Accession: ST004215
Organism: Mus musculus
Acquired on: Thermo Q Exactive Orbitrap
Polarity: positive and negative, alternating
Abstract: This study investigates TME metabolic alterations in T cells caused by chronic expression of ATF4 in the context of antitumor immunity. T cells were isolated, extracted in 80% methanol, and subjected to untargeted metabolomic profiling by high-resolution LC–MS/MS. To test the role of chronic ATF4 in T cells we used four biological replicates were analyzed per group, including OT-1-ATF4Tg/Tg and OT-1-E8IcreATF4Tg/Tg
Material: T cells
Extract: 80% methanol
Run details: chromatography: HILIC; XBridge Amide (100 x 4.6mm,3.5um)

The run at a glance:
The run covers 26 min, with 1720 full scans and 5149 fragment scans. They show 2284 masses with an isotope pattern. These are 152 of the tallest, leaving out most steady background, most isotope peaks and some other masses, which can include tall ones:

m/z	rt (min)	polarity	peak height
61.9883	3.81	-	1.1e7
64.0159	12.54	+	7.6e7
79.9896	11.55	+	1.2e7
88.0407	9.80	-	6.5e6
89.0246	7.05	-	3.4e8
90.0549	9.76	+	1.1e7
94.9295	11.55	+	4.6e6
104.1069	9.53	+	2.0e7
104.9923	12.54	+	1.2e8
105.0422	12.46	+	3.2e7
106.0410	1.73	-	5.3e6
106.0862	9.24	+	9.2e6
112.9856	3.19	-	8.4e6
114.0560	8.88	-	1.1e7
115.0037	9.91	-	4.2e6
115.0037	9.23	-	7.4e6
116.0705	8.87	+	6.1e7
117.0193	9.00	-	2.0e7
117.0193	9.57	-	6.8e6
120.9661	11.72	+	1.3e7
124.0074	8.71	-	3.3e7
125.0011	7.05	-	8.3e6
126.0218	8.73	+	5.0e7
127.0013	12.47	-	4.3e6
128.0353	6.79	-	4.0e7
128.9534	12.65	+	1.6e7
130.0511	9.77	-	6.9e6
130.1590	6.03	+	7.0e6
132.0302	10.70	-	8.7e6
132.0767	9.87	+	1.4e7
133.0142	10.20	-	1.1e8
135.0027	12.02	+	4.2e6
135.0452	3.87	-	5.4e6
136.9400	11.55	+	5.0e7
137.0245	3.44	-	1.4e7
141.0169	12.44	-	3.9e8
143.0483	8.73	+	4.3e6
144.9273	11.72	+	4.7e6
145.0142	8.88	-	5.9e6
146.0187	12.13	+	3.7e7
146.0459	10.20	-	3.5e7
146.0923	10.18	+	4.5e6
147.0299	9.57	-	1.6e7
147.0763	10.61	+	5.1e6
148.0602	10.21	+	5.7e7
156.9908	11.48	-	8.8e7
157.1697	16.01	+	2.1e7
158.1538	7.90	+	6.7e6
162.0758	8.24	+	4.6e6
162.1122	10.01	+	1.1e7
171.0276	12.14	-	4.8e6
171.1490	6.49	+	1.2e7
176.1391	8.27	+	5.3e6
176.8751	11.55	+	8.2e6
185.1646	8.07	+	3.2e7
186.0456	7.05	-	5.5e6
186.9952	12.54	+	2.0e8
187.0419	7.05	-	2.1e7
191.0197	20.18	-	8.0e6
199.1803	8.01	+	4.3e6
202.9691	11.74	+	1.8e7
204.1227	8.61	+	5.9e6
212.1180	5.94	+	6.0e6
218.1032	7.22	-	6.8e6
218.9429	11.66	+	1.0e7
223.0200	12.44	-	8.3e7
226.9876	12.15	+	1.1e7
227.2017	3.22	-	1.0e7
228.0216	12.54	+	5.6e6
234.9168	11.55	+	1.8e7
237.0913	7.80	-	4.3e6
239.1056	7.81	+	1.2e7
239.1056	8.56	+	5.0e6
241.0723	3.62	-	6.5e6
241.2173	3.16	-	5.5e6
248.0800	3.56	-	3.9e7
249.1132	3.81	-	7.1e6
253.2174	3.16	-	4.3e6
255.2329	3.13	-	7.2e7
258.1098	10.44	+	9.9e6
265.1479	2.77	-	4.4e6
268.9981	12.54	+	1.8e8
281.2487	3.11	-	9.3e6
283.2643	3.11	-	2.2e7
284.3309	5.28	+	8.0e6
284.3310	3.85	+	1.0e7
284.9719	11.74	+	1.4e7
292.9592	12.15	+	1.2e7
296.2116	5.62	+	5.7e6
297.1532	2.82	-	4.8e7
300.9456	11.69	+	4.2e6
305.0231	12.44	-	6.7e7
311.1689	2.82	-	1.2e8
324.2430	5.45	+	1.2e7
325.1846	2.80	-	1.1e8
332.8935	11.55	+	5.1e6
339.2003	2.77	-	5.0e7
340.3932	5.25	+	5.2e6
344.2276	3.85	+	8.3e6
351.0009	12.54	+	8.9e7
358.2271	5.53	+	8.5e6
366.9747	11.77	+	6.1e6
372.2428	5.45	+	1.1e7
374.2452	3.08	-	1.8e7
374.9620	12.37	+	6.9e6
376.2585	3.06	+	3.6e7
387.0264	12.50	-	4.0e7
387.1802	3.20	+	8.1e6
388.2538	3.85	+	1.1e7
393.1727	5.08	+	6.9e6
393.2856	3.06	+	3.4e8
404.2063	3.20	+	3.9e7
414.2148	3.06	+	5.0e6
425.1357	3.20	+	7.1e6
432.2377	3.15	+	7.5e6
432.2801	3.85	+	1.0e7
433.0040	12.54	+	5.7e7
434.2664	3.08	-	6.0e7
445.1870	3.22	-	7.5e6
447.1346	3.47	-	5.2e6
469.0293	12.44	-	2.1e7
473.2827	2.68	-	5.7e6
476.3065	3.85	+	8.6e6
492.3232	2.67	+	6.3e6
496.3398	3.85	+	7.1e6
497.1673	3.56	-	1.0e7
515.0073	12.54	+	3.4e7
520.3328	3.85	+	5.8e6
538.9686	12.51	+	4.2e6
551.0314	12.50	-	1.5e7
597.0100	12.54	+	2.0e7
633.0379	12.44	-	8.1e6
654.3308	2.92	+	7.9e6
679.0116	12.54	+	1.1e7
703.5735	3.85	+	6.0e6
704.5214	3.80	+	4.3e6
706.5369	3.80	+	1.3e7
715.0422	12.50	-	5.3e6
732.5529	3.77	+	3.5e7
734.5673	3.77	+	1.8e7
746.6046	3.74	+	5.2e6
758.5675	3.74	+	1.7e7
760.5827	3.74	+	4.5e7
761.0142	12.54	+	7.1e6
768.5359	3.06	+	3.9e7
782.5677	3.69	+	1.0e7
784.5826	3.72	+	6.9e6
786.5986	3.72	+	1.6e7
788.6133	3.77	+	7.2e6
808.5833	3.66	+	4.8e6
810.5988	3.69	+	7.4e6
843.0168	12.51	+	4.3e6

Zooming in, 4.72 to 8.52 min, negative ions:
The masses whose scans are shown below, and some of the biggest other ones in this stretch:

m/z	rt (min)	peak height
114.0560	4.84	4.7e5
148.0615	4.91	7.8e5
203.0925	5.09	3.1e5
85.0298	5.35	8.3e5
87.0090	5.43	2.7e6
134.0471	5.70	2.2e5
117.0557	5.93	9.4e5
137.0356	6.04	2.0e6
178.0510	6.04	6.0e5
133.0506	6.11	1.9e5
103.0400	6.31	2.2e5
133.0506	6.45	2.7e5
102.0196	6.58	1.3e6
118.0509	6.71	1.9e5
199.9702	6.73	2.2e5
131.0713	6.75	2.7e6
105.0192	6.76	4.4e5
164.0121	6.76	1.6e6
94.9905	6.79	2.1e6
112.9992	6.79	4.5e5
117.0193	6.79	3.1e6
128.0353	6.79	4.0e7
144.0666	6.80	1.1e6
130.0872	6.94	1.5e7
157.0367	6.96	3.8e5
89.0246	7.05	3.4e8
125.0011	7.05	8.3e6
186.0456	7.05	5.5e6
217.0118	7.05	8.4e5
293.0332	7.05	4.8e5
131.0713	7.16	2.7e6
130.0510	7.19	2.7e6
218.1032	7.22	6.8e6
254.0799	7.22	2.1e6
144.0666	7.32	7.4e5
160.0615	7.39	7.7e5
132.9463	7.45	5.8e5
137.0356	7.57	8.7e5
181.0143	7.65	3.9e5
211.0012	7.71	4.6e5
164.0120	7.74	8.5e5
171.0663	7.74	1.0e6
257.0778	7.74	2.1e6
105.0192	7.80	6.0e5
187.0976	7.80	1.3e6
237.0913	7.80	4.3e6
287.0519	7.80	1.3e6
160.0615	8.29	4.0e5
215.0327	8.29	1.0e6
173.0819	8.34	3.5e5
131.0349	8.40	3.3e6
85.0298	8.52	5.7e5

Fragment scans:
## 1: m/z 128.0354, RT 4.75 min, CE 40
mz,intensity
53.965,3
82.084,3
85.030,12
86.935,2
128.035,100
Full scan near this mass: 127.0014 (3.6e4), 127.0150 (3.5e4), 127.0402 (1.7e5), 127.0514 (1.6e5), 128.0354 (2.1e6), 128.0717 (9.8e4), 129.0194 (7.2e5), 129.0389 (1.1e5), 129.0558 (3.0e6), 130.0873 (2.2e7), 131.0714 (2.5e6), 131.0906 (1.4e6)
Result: The ion is C5H6NO3-. Estimated probability 0.92.

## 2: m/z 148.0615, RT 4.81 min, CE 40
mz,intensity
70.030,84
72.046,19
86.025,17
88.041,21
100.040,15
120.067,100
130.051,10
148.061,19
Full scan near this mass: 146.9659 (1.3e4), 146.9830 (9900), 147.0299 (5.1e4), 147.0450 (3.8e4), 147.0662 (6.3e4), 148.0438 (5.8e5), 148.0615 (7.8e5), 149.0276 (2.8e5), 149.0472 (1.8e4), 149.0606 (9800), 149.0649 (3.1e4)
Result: Assigned ions: 120.067 C4H10NO3-, 70.030 C3H4NO-. The ion is C5H10NO4-. Estimated probability 1.00.

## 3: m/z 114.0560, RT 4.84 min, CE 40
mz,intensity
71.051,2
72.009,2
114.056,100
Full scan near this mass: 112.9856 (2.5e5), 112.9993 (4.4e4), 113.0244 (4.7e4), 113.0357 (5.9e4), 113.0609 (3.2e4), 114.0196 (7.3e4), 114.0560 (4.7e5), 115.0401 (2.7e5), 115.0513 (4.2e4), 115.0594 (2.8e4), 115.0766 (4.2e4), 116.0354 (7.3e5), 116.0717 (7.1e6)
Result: Fragments: 72.009 C2H2NO2-, 71.051 C4H7O-. The ion is C5H8NO2-. Estimated probability 0.98.

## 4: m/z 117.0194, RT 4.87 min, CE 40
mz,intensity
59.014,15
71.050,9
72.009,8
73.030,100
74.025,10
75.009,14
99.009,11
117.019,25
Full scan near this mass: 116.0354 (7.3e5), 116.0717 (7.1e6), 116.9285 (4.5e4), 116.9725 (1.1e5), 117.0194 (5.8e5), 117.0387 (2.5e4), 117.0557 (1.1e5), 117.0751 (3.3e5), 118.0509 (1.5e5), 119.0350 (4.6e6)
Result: Assigned product ions: 75.009 C2H3O3-, 73.030 C3H5O2-, 59.014 C2H3O2-. The ion is C4H5O4-. Estimated probability 1.00.

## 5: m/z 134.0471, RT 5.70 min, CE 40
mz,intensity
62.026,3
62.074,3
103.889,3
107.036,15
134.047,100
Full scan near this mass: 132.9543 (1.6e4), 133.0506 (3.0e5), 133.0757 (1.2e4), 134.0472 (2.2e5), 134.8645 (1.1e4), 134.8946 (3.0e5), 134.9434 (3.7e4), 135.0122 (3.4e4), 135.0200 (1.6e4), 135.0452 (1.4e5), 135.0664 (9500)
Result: The ion is C5H4N5-. Estimated probability 1.00.

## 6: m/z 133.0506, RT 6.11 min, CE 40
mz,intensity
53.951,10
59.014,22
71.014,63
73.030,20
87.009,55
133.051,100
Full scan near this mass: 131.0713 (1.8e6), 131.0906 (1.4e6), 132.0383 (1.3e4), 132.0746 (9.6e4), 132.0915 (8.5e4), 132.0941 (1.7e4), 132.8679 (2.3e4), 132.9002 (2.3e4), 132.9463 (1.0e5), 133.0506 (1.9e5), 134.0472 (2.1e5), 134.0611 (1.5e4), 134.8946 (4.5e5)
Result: Assigned ions: 87.009 C3H3O3-, 71.014 C3H3O2-, 59.014 C2H3O2-. The ion is C5H9O4-. Estimated probability 0.98.

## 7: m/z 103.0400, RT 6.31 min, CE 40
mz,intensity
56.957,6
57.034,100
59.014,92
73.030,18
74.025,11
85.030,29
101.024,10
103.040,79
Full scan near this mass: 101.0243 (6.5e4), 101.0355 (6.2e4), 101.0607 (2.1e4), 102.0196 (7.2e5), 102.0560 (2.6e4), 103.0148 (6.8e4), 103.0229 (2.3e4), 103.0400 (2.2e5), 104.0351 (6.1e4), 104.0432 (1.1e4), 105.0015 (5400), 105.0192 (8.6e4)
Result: Fragment formulas: 85.030 C4H5O2-, 59.014 C2H3O2-, 57.034 C3H5O-. The ion is C4H7O3-. Estimated probability 1.00.

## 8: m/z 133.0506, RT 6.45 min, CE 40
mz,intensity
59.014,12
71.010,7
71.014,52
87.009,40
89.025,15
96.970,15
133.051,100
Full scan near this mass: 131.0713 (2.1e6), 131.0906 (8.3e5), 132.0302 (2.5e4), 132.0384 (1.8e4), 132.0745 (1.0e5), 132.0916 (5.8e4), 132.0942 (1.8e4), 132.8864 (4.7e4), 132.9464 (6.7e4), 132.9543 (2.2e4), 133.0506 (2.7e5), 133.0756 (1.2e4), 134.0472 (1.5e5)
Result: Assigned product ions: 89.025 C3H5O3-, 87.009 C3H3O3-, 71.014 C3H3O2-. The ion is C5H9O4-. Estimated probability 1.00.

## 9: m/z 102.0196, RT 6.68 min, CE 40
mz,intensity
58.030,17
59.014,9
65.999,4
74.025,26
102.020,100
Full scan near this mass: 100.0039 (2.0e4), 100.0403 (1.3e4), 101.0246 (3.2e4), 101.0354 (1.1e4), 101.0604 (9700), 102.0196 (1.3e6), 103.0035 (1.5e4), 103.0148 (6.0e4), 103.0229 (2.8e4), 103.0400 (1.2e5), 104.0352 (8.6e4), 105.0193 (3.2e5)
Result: Fragment formulas: 74.025 C2H4NO2-, 65.999 C3NO-, 59.014 C2H3O2-, 58.030 C2H4NO-. C3H4NO3-; most likely C3H5NO3 as [M-H]-. No structure assigned. Estimated probability 1.00. Class: Carboxylic acids and derivatives.
Candidates for C3H5NO3 [M-H]-, with the chance of each: N-formylglycine, O=CNCC(=O)O 0.22 | N-formyl-N-hydroxyacetamide, CC(=O)N(O)C=O 0.04 | N-formyl-2-hydroxyacetamide, O=CNC(=O)CO 0.04 | not listed 0.70

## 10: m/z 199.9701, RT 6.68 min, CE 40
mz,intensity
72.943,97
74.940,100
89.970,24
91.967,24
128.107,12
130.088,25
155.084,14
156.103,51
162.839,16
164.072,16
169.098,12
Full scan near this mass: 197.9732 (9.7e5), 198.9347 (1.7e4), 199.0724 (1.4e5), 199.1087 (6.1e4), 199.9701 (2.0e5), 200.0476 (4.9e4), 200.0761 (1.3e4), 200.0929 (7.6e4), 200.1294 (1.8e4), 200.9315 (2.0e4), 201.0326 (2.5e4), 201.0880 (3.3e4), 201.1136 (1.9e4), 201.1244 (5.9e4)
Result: Unknown.

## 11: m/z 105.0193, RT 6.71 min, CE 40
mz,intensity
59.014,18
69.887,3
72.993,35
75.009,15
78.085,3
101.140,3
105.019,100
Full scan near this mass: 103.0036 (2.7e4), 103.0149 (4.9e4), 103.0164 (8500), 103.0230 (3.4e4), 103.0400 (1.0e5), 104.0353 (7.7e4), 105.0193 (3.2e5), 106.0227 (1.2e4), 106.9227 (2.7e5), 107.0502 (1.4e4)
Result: Assigned product ions: 75.009 C2H3O3-, 72.993 C2HO3-, 59.014 C2H3O2-. The ion is C3H5O4-. Estimated probability 1.00.

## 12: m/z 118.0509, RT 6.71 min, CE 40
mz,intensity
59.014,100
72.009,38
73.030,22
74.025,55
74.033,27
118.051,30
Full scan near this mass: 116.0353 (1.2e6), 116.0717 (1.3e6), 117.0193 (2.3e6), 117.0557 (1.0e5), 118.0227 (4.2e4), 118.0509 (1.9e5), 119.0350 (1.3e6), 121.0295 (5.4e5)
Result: Fragment formulas: 74.025 C2H4NO2-, 73.030 C3H5O2-, 72.009 C2H2NO2-, 59.014 C2H3O2-. C4H8NO3-; most likely C4H9NO3 as [M-H]-. No structure assigned. Estimated probability 0.94.
Candidates for C4H9NO3 [M-H]-, with the chance of each: 2,3-dihydroxybutanamide, CC(O)C(O)C(N)=O 0.43 | threonine, CC(O)C(N)C(=O)O 0.30 | not listed 0.27

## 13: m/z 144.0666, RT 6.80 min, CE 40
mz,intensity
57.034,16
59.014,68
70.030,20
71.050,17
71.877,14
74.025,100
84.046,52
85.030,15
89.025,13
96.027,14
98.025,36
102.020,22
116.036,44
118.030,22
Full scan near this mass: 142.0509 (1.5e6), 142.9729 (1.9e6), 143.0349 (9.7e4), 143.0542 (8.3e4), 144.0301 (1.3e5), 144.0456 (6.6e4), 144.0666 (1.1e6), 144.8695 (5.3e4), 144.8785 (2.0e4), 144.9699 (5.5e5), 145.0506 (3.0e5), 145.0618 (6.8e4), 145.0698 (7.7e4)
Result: Fragment formulas: 74.025 C2H4NO2-, 59.014 C2H3O2-. The ion is C6H10NO3-. Estimated probability 1.00. Class: Carboxylic acids and derivatives.

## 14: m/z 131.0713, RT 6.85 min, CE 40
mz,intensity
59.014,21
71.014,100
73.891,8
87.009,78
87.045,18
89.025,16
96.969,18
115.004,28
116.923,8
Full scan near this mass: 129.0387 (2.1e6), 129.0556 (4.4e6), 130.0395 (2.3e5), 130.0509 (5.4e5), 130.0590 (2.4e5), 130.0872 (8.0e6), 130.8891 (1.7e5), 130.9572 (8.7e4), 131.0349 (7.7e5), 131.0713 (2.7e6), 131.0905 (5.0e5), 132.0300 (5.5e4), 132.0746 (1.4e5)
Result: Peaks explained: 87.045 C4H7O2-, 87.009 C3H3O3-, 71.014 C3H3O2-, 59.014 C2H3O2-. The ion is C6H11O3-. Estimated probability 1.00.

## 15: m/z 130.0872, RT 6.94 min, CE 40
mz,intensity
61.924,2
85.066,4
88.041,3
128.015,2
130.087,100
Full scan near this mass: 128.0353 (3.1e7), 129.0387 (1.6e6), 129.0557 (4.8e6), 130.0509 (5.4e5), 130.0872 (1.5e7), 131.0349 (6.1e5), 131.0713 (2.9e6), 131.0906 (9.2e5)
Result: Assigned product ions: 88.041 C3H6NO2-, 85.066 C5H9O-. The ion is C6H12NO2-. Estimated probability 0.98.

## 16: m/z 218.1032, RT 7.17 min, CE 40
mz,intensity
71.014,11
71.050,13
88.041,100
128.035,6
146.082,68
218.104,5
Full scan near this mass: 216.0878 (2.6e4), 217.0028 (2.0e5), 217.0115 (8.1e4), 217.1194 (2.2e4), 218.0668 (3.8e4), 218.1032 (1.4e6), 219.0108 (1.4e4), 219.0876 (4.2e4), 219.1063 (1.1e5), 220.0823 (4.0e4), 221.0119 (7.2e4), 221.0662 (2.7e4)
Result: Fragment formulas: 146.082 C6H12NO3-, 88.041 C3H6NO2-, 71.050 C4H7O-, 71.014 C3H3O2-. Level 2: pantothenic acid | C9H17NO5 | [M-H]- | CC(C)(CO)C(O)C(=O)NCCC(=O)O

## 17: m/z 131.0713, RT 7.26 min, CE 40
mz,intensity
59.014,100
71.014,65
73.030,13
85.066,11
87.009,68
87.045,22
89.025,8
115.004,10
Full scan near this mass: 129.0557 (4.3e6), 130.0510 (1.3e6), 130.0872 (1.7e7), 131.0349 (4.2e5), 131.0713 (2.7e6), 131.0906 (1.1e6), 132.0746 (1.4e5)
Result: Assigned product ions: 87.045 C4H7O2-, 87.009 C3H3O3-, 71.014 C3H3O2-, 59.014 C2H3O2-. The ion is C6H11O3-. Estimated probability 1.00.

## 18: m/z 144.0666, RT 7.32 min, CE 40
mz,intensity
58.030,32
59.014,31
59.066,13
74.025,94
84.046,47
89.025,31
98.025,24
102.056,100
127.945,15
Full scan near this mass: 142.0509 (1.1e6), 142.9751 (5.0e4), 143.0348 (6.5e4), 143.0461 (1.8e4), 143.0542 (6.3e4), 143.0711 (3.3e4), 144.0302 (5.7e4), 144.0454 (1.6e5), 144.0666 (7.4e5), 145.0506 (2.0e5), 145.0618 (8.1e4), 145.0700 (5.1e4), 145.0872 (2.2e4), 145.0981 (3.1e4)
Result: Peaks explained: 102.056 C4H8NO2-, 74.025 C2H4NO2-. The ion is C6H10NO3-. Estimated probability 1.00.

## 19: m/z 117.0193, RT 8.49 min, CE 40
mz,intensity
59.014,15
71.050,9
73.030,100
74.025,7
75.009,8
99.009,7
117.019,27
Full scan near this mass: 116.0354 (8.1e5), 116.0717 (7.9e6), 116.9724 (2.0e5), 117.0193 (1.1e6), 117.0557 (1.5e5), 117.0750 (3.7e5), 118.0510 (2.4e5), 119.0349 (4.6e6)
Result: Neutral losses: CO2 to 73.030. Peaks explained: 99.009 C4H3O3-, 75.009 C2H3O3-, 73.030 C3H5O2-, 59.014 C2H3O2-. [M-H]- of C4H6O4, probably Succinic acid, O=C(O)CCC(=O)O. Estimated probability 0.78.
Candidates for C4H6O4 [M-H]-, with the chance of each: Succinic acid, O=C(O)CCC(=O)O 0.78 | not listed 0.22

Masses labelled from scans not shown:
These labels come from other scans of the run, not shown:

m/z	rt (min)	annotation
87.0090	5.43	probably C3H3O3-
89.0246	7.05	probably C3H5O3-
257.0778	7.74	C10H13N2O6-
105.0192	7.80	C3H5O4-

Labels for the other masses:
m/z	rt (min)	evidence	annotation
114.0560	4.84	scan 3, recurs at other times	C5H8NO2- (perhaps background, or a peak's tail)
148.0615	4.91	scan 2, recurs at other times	C5H10NO4- (perhaps background, or a peak's tail)
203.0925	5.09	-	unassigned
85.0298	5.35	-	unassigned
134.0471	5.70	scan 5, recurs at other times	C5H4N5- (perhaps background, or a peak's tail)
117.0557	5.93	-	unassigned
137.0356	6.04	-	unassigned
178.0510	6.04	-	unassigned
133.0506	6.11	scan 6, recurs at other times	C5H9O4- (perhaps background, or a peak's tail)
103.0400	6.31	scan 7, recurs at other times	C4H7O3- (perhaps background, or a peak's tail)
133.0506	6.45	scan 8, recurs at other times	C5H9O4- (perhaps background, or a peak's tail)
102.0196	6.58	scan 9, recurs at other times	probably C3H5NO3 [M-H]- (perhaps background, or a peak's tail)
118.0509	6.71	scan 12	probably C4H9NO3 [M-H]-
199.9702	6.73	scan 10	unassigned
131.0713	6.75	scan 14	C6H11O3-
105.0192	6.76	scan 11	C3H5O4-
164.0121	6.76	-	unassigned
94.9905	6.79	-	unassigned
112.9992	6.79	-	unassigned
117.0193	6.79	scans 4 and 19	likely Succinic acid, C4H6O4 [M-H]-
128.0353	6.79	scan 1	C5H6NO3-
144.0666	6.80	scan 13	C6H10NO3-
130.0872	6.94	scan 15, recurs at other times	C6H12NO2- (perhaps background, or a peak's tail)
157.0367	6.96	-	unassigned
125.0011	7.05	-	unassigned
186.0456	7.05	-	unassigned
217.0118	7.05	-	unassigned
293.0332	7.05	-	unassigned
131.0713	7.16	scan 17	C6H11O3-
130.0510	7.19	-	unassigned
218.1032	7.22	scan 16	putatively pantothenic acid, C9H17NO5 [M-H]-
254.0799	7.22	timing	probably [M+Cl]- of the molecule that gives 218.1032 (putatively pantothenic acid)
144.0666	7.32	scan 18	C6H10NO3-
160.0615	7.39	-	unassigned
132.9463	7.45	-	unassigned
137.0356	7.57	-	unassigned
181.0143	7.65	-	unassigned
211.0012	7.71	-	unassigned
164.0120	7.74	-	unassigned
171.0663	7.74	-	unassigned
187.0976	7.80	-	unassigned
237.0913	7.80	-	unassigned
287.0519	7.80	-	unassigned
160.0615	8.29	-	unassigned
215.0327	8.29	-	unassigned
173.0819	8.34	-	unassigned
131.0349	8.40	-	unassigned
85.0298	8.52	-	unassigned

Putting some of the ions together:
- At 7.22 min, 2 masses probably come from one molecule, putatively pantothenic acid (C9H17NO5): 218.1032 [M-H]- and 254.0799 [M+Cl]-.